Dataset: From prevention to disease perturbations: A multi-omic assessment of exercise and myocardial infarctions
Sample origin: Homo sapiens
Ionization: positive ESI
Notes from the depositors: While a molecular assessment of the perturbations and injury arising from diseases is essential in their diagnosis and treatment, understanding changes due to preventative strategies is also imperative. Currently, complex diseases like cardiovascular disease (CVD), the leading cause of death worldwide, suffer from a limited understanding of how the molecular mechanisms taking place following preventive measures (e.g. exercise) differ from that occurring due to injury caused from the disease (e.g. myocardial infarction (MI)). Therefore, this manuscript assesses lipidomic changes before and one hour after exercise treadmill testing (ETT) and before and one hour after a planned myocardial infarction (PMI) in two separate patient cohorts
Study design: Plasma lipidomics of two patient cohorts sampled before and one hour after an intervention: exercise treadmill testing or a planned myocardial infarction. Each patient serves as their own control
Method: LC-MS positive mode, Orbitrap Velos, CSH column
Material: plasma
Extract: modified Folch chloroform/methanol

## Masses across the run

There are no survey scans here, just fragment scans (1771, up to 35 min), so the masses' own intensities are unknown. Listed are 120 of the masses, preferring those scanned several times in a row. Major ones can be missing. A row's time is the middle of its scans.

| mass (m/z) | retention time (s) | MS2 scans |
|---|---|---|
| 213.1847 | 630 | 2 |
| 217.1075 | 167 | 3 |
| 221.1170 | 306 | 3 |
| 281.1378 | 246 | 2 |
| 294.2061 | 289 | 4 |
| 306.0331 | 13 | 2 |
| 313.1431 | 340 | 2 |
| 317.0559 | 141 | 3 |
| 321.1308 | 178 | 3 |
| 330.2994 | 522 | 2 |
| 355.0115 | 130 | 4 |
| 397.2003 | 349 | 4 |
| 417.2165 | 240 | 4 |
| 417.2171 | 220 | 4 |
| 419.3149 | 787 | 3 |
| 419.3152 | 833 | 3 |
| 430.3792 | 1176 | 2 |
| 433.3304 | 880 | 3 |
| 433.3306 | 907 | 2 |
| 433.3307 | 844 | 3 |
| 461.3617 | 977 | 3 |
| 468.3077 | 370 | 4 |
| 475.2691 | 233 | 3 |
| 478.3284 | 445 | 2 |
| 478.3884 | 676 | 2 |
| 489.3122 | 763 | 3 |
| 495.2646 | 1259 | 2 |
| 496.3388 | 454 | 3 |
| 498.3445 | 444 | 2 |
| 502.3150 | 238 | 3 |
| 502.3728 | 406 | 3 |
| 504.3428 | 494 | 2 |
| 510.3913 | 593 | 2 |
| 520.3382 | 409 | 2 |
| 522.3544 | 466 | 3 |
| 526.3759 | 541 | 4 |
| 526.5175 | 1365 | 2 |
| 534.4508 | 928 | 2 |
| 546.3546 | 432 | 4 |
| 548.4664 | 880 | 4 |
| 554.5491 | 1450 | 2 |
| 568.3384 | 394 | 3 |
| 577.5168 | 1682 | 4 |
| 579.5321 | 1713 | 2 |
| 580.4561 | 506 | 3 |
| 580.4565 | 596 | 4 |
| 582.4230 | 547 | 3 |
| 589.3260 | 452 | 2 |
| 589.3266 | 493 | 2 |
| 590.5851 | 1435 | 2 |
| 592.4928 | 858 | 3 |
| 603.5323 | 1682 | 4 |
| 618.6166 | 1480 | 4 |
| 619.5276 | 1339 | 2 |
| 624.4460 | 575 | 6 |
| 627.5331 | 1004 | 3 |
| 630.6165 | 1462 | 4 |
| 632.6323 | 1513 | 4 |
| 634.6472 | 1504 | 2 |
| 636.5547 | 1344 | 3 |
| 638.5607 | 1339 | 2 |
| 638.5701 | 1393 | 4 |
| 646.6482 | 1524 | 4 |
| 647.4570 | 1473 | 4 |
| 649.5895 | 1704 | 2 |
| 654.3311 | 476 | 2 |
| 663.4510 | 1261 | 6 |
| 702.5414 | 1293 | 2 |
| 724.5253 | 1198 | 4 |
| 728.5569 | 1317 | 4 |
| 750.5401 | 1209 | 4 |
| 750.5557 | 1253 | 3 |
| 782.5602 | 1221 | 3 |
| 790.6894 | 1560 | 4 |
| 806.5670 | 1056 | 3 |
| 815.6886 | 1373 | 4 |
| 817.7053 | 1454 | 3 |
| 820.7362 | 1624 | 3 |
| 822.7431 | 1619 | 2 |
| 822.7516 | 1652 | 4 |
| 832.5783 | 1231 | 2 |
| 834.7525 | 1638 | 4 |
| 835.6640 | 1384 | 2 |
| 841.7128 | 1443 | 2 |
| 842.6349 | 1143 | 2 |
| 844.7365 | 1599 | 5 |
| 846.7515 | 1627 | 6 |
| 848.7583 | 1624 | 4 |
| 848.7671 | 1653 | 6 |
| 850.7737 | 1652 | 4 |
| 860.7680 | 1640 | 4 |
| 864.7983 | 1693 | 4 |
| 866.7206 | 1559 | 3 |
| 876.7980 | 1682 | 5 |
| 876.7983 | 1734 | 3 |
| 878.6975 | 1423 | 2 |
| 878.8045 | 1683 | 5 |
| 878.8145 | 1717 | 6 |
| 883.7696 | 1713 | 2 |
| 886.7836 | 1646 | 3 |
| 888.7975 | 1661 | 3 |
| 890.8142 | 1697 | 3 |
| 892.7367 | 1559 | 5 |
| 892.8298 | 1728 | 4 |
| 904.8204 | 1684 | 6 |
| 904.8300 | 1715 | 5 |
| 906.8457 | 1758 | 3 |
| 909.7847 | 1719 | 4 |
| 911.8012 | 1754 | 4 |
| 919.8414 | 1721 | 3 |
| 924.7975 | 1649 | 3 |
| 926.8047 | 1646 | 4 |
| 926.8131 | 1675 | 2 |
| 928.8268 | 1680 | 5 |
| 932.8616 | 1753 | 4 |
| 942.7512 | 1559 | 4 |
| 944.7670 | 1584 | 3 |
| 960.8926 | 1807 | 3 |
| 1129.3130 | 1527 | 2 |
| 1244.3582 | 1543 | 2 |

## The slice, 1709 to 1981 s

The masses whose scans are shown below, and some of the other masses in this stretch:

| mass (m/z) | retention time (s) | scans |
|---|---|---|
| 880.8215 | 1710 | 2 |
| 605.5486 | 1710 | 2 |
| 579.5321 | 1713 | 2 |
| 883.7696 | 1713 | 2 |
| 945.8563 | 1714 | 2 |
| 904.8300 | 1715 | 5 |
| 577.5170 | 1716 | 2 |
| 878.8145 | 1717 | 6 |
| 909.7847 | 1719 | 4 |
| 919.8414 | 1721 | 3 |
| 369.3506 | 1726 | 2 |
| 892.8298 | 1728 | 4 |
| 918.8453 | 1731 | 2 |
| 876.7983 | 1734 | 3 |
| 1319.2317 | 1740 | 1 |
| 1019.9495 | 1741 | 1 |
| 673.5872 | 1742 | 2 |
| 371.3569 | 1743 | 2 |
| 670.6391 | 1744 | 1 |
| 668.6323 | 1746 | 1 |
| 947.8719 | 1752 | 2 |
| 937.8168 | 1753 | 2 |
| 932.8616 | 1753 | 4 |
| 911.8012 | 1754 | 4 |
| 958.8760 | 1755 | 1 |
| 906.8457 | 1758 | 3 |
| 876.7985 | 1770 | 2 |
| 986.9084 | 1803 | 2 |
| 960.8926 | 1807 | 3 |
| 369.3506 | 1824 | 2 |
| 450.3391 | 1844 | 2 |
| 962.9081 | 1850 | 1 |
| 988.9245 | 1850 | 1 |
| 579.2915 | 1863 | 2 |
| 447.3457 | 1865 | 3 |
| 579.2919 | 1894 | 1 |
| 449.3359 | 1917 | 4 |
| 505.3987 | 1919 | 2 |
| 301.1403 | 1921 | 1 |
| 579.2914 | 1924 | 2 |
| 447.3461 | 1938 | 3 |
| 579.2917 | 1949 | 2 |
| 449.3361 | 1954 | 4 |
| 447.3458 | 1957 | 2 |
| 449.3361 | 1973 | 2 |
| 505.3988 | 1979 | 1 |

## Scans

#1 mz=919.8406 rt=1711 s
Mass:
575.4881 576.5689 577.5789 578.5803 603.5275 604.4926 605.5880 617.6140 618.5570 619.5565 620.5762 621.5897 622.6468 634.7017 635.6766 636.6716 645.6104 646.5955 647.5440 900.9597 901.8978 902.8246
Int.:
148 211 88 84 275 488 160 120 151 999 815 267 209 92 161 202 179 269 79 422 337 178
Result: Tentative composition C57H111N2O6+. This ion alone may not settle the call.

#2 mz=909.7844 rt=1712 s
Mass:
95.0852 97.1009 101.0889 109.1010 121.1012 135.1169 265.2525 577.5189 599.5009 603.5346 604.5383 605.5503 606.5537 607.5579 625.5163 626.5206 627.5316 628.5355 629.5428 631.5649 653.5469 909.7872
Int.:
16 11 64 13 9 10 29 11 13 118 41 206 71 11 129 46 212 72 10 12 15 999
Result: Likely formula C57H106O6 ([M+Na]+, ion C57H106NaO6+).

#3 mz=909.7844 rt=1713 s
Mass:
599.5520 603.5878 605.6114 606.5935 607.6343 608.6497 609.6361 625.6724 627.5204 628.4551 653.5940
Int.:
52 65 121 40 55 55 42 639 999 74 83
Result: Ion formula C57H106NaO6+; adduct and structure open. This scan alone may not settle the call.

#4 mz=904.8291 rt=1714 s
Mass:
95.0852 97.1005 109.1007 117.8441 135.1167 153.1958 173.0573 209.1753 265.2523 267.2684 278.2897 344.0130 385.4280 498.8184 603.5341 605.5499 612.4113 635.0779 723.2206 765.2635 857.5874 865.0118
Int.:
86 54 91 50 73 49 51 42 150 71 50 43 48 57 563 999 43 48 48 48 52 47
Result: Comes out with scan 2, and together they fit one molecule, C57H106O6, as [M+Na]+ there and [M+NH4]+ here. [M+NH4]+ of TG 54:2, C57H106O6 (rule-based lipid annotation).

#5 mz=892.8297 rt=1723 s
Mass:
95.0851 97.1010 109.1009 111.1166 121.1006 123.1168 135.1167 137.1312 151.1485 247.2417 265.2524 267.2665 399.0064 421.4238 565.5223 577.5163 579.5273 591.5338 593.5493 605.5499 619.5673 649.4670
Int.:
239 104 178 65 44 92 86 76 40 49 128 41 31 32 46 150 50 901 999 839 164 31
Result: Lipid: TG 53:1 (C56H106O6, [M+NH4]+). Only the total of carbons and double bonds is known.

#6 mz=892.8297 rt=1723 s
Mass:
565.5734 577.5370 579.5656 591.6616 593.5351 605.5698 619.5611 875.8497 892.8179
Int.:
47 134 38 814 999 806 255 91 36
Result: Tentative composition C56H110NO6+.

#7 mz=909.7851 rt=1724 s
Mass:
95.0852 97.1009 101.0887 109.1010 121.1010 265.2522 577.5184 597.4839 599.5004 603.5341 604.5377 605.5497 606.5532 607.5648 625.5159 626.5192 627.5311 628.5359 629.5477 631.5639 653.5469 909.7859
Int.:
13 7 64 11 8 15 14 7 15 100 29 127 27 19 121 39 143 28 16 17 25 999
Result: Elutes with scan 4, and the two masses fit one molecule, C57H106O6, as [M+NH4]+ there and [M+Na]+ here. The ion is then C57H106NaO6+.

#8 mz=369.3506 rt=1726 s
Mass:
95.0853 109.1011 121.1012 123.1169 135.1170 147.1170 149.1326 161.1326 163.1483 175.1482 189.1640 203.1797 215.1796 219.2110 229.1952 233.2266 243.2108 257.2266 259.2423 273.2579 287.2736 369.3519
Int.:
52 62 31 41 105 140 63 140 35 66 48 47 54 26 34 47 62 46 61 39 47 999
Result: Ion formula C27H45+; adduct and structure open.

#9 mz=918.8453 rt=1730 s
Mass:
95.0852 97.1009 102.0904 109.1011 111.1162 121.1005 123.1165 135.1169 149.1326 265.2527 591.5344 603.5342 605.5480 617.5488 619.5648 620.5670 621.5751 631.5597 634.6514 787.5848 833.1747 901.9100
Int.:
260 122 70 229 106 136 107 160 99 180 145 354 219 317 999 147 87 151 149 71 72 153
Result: Lipid: TG 55:2 (C58H108O6, [M+NH4]+). Sum composition; the individual chains are not resolved.

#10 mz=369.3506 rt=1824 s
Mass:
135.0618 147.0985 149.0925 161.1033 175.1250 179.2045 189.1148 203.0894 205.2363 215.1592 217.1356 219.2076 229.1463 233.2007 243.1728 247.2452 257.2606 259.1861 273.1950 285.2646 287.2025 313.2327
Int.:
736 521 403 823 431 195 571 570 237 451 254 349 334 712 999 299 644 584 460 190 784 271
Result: Ion formula C27H45+; adduct and structure open. This scan alone may not settle the call. Much of the strong signal is not assigned to this ion.

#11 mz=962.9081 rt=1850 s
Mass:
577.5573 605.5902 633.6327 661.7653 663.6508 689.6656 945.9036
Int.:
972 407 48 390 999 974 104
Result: Tentative composition C61H120NO6+.

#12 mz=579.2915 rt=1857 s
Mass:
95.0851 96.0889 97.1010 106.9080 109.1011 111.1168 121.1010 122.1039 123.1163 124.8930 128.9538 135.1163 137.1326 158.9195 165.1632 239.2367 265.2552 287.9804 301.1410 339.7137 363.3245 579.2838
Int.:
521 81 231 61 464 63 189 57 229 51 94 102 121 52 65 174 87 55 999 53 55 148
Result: Tentative composition C32H44NaO8+.

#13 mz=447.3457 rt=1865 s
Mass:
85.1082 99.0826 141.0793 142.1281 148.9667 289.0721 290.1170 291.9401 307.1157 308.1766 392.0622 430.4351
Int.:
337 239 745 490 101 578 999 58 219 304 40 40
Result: Tentative composition C28H47O4+. Much of the strong signal is not assigned to this ion.

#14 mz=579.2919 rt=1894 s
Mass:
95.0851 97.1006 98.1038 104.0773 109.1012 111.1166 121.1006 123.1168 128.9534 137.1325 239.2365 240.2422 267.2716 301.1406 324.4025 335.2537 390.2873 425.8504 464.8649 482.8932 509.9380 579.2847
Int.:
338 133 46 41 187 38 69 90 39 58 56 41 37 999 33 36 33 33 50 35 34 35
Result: Tentative composition C32H44NaO8+.

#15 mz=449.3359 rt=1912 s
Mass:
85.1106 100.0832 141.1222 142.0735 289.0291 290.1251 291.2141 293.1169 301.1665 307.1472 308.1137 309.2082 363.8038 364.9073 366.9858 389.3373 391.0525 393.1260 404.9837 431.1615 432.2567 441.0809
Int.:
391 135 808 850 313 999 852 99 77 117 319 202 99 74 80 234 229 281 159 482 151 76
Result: Tentative composition C26H45N2O4+. This scan alone may not settle the call. Much of the strong signal is not assigned to this ion.

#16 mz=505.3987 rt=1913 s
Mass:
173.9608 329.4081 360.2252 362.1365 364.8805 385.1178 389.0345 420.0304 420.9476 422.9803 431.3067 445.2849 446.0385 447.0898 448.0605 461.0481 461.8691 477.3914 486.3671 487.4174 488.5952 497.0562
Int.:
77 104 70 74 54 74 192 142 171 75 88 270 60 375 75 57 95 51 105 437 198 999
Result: Tentative composition C30H53N2O4+. This scan alone may not settle the call. Much of the strong signal is not assigned to this ion.

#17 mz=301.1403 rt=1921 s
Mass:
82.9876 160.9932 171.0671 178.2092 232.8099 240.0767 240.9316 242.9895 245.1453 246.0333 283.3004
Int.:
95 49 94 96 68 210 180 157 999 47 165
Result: Tentative composition C16H22NaO4+. This scan alone may not settle the call.

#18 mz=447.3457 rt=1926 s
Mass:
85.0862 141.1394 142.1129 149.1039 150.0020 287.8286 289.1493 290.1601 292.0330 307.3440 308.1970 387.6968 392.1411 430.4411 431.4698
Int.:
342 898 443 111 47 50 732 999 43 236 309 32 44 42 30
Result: Tentative composition C28H47O4+. This scan alone may not settle the call. Much of the strong signal is not assigned to this ion.

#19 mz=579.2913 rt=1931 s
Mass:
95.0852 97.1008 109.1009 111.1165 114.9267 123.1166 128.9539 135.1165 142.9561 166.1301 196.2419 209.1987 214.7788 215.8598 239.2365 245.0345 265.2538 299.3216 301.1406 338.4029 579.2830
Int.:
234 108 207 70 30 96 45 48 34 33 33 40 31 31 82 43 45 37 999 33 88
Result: Tentative composition C32H44NaO8+.

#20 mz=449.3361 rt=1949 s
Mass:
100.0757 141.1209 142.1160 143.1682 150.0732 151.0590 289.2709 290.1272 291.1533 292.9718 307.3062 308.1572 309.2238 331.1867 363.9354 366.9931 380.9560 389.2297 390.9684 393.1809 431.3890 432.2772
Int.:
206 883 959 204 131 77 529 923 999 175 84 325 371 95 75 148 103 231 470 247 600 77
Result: Tentative composition C26H45N2O4+. This scan alone may not settle the call. Much of the strong signal is not assigned to this ion.

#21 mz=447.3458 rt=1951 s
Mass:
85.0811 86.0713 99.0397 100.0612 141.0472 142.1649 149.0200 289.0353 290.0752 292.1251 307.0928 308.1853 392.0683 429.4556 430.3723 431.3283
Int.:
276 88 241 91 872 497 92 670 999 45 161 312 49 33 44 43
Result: Tentative composition C28H47O4+. This scan alone may not settle the call. Much of the strong signal is not assigned to this ion.

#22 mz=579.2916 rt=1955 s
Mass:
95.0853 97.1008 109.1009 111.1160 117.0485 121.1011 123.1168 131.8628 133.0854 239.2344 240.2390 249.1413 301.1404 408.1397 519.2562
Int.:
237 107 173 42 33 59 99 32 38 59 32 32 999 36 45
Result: Tentative composition C32H44NaO8+.

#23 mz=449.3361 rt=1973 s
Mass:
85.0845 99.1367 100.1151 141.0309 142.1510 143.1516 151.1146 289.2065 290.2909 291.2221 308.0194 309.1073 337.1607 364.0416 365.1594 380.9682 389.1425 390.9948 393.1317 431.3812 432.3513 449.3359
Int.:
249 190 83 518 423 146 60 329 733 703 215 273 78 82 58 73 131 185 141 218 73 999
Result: Tentative composition C26H45N2O4+. This scan alone may not settle the call.

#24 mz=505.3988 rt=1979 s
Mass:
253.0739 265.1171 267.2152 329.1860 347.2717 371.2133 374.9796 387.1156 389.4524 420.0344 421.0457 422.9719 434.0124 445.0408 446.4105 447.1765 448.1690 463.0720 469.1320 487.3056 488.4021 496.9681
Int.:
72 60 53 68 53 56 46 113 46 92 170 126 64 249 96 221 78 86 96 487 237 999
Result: Tentative composition C30H53N2O4+. This scan alone may not settle the call. Much of the strong signal is not assigned to this ion.

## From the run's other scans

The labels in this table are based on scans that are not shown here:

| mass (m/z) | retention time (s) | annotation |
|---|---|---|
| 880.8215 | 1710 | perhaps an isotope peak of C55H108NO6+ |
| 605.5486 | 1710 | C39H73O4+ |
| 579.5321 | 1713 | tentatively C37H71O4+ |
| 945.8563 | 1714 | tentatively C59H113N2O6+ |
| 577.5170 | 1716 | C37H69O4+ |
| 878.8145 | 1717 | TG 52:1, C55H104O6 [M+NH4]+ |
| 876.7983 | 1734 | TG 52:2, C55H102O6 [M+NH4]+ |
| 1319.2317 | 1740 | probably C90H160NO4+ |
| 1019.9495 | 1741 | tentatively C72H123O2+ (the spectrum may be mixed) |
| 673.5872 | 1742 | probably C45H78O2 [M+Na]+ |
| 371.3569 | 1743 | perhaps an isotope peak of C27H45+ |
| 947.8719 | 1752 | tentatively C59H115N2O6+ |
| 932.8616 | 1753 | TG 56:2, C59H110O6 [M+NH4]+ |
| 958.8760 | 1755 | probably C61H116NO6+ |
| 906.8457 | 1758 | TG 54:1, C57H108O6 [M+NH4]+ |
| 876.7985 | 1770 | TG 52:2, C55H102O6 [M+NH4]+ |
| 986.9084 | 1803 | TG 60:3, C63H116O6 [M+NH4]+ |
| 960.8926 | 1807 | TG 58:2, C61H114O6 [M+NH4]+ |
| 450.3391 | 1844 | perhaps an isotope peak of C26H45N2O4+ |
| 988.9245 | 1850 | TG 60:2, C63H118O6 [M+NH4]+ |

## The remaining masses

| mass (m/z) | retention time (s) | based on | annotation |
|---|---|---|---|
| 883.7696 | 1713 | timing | probably [M+Na]+ of the molecule that gives 878.8145 (TG 52:1) |
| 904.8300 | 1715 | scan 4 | TG 54:2, C57H106O6 [M+NH4]+ |
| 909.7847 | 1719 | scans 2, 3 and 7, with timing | probably [M+Na]+ of the molecule that gives 904.8300 (TG 54:2) |
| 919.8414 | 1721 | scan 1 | tentatively C57H111N2O6+ |
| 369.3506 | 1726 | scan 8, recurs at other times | C27H45+ (perhaps background, or a peak's tail) |
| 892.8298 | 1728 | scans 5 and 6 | TG 53:1, C56H106O6 [M+NH4]+ |
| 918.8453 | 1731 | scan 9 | TG 55:2, C58H108O6 [M+NH4]+ |
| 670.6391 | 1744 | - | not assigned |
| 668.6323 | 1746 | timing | probably [M+NH4]+ of the molecule that gives 673.5872 (C45H78O2) |
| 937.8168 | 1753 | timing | probably [M+Na]+ of the molecule that gives 932.8616 (TG 56:2) |
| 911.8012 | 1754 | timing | probably [M+Na]+ of the molecule that gives 906.8457 (TG 54:1) |
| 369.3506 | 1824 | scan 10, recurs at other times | probably C27H45+ (the spectrum may be mixed) (perhaps background, or a peak's tail) |
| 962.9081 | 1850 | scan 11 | tentatively C61H120NO6+ |
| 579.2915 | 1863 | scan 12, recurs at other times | tentatively C32H44NaO8+ (perhaps background, or a peak's tail) |
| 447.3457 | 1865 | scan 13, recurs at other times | tentatively C28H47O4+ (the spectrum may be mixed) (perhaps background, or a peak's tail) |
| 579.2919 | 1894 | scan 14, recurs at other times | tentatively C32H44NaO8+ (perhaps background, or a peak's tail) |
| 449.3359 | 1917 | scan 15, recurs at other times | tentatively C26H45N2O4+ (the spectrum may be mixed) (perhaps background, or a peak's tail) |
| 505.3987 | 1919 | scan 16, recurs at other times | tentatively C30H53N2O4+ (the spectrum may be mixed) (perhaps background, or a peak's tail) |
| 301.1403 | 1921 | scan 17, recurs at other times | tentatively C16H22NaO4+ (perhaps background, or a peak's tail) |
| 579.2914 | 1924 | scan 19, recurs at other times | tentatively C32H44NaO8+ (perhaps background, or a peak's tail) |
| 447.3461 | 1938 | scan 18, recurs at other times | tentatively C28H47O4+ (the spectrum may be mixed) (perhaps background, or a peak's tail) |
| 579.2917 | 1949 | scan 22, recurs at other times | tentatively C32H44NaO8+ (perhaps background, or a peak's tail) |
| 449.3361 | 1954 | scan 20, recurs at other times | tentatively C26H45N2O4+ (the spectrum may be mixed) (perhaps background, or a peak's tail) |
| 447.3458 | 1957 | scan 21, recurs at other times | tentatively C28H47O4+ (the spectrum may be mixed) (perhaps background, or a peak's tail) |
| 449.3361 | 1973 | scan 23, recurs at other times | tentatively C26H45N2O4+ (perhaps background, or a peak's tail) |
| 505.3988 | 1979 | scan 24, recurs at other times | tentatively C30H53N2O4+ (the spectrum may be mixed) (perhaps background, or a peak's tail) |

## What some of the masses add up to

- At 1715 s, 2 masses probably come from one molecule, TG 54:2 (C57H106O6): 904.8300 [M+NH4]+ and 909.7847 [M+Na]+.
- At 1717 s, 2 masses probably come from one molecule, TG 52:1 (C55H104O6): 878.8145 [M+NH4]+ and 883.7696 [M+Na]+.
- At 1742 s, 2 masses probably come from one molecule, C45H78O2: 673.5872 [M+Na]+ and 668.6323 [M+NH4]+.
- At 1753 s, 2 masses probably come from one molecule, TG 56:2 (C59H110O6): 932.8616 [M+NH4]+ and 937.8168 [M+Na]+.
- At 1758 s, 2 masses probably come from one molecule, TG 54:1 (C57H108O6): 906.8457 [M+NH4]+ and 911.8012 [M+Na]+.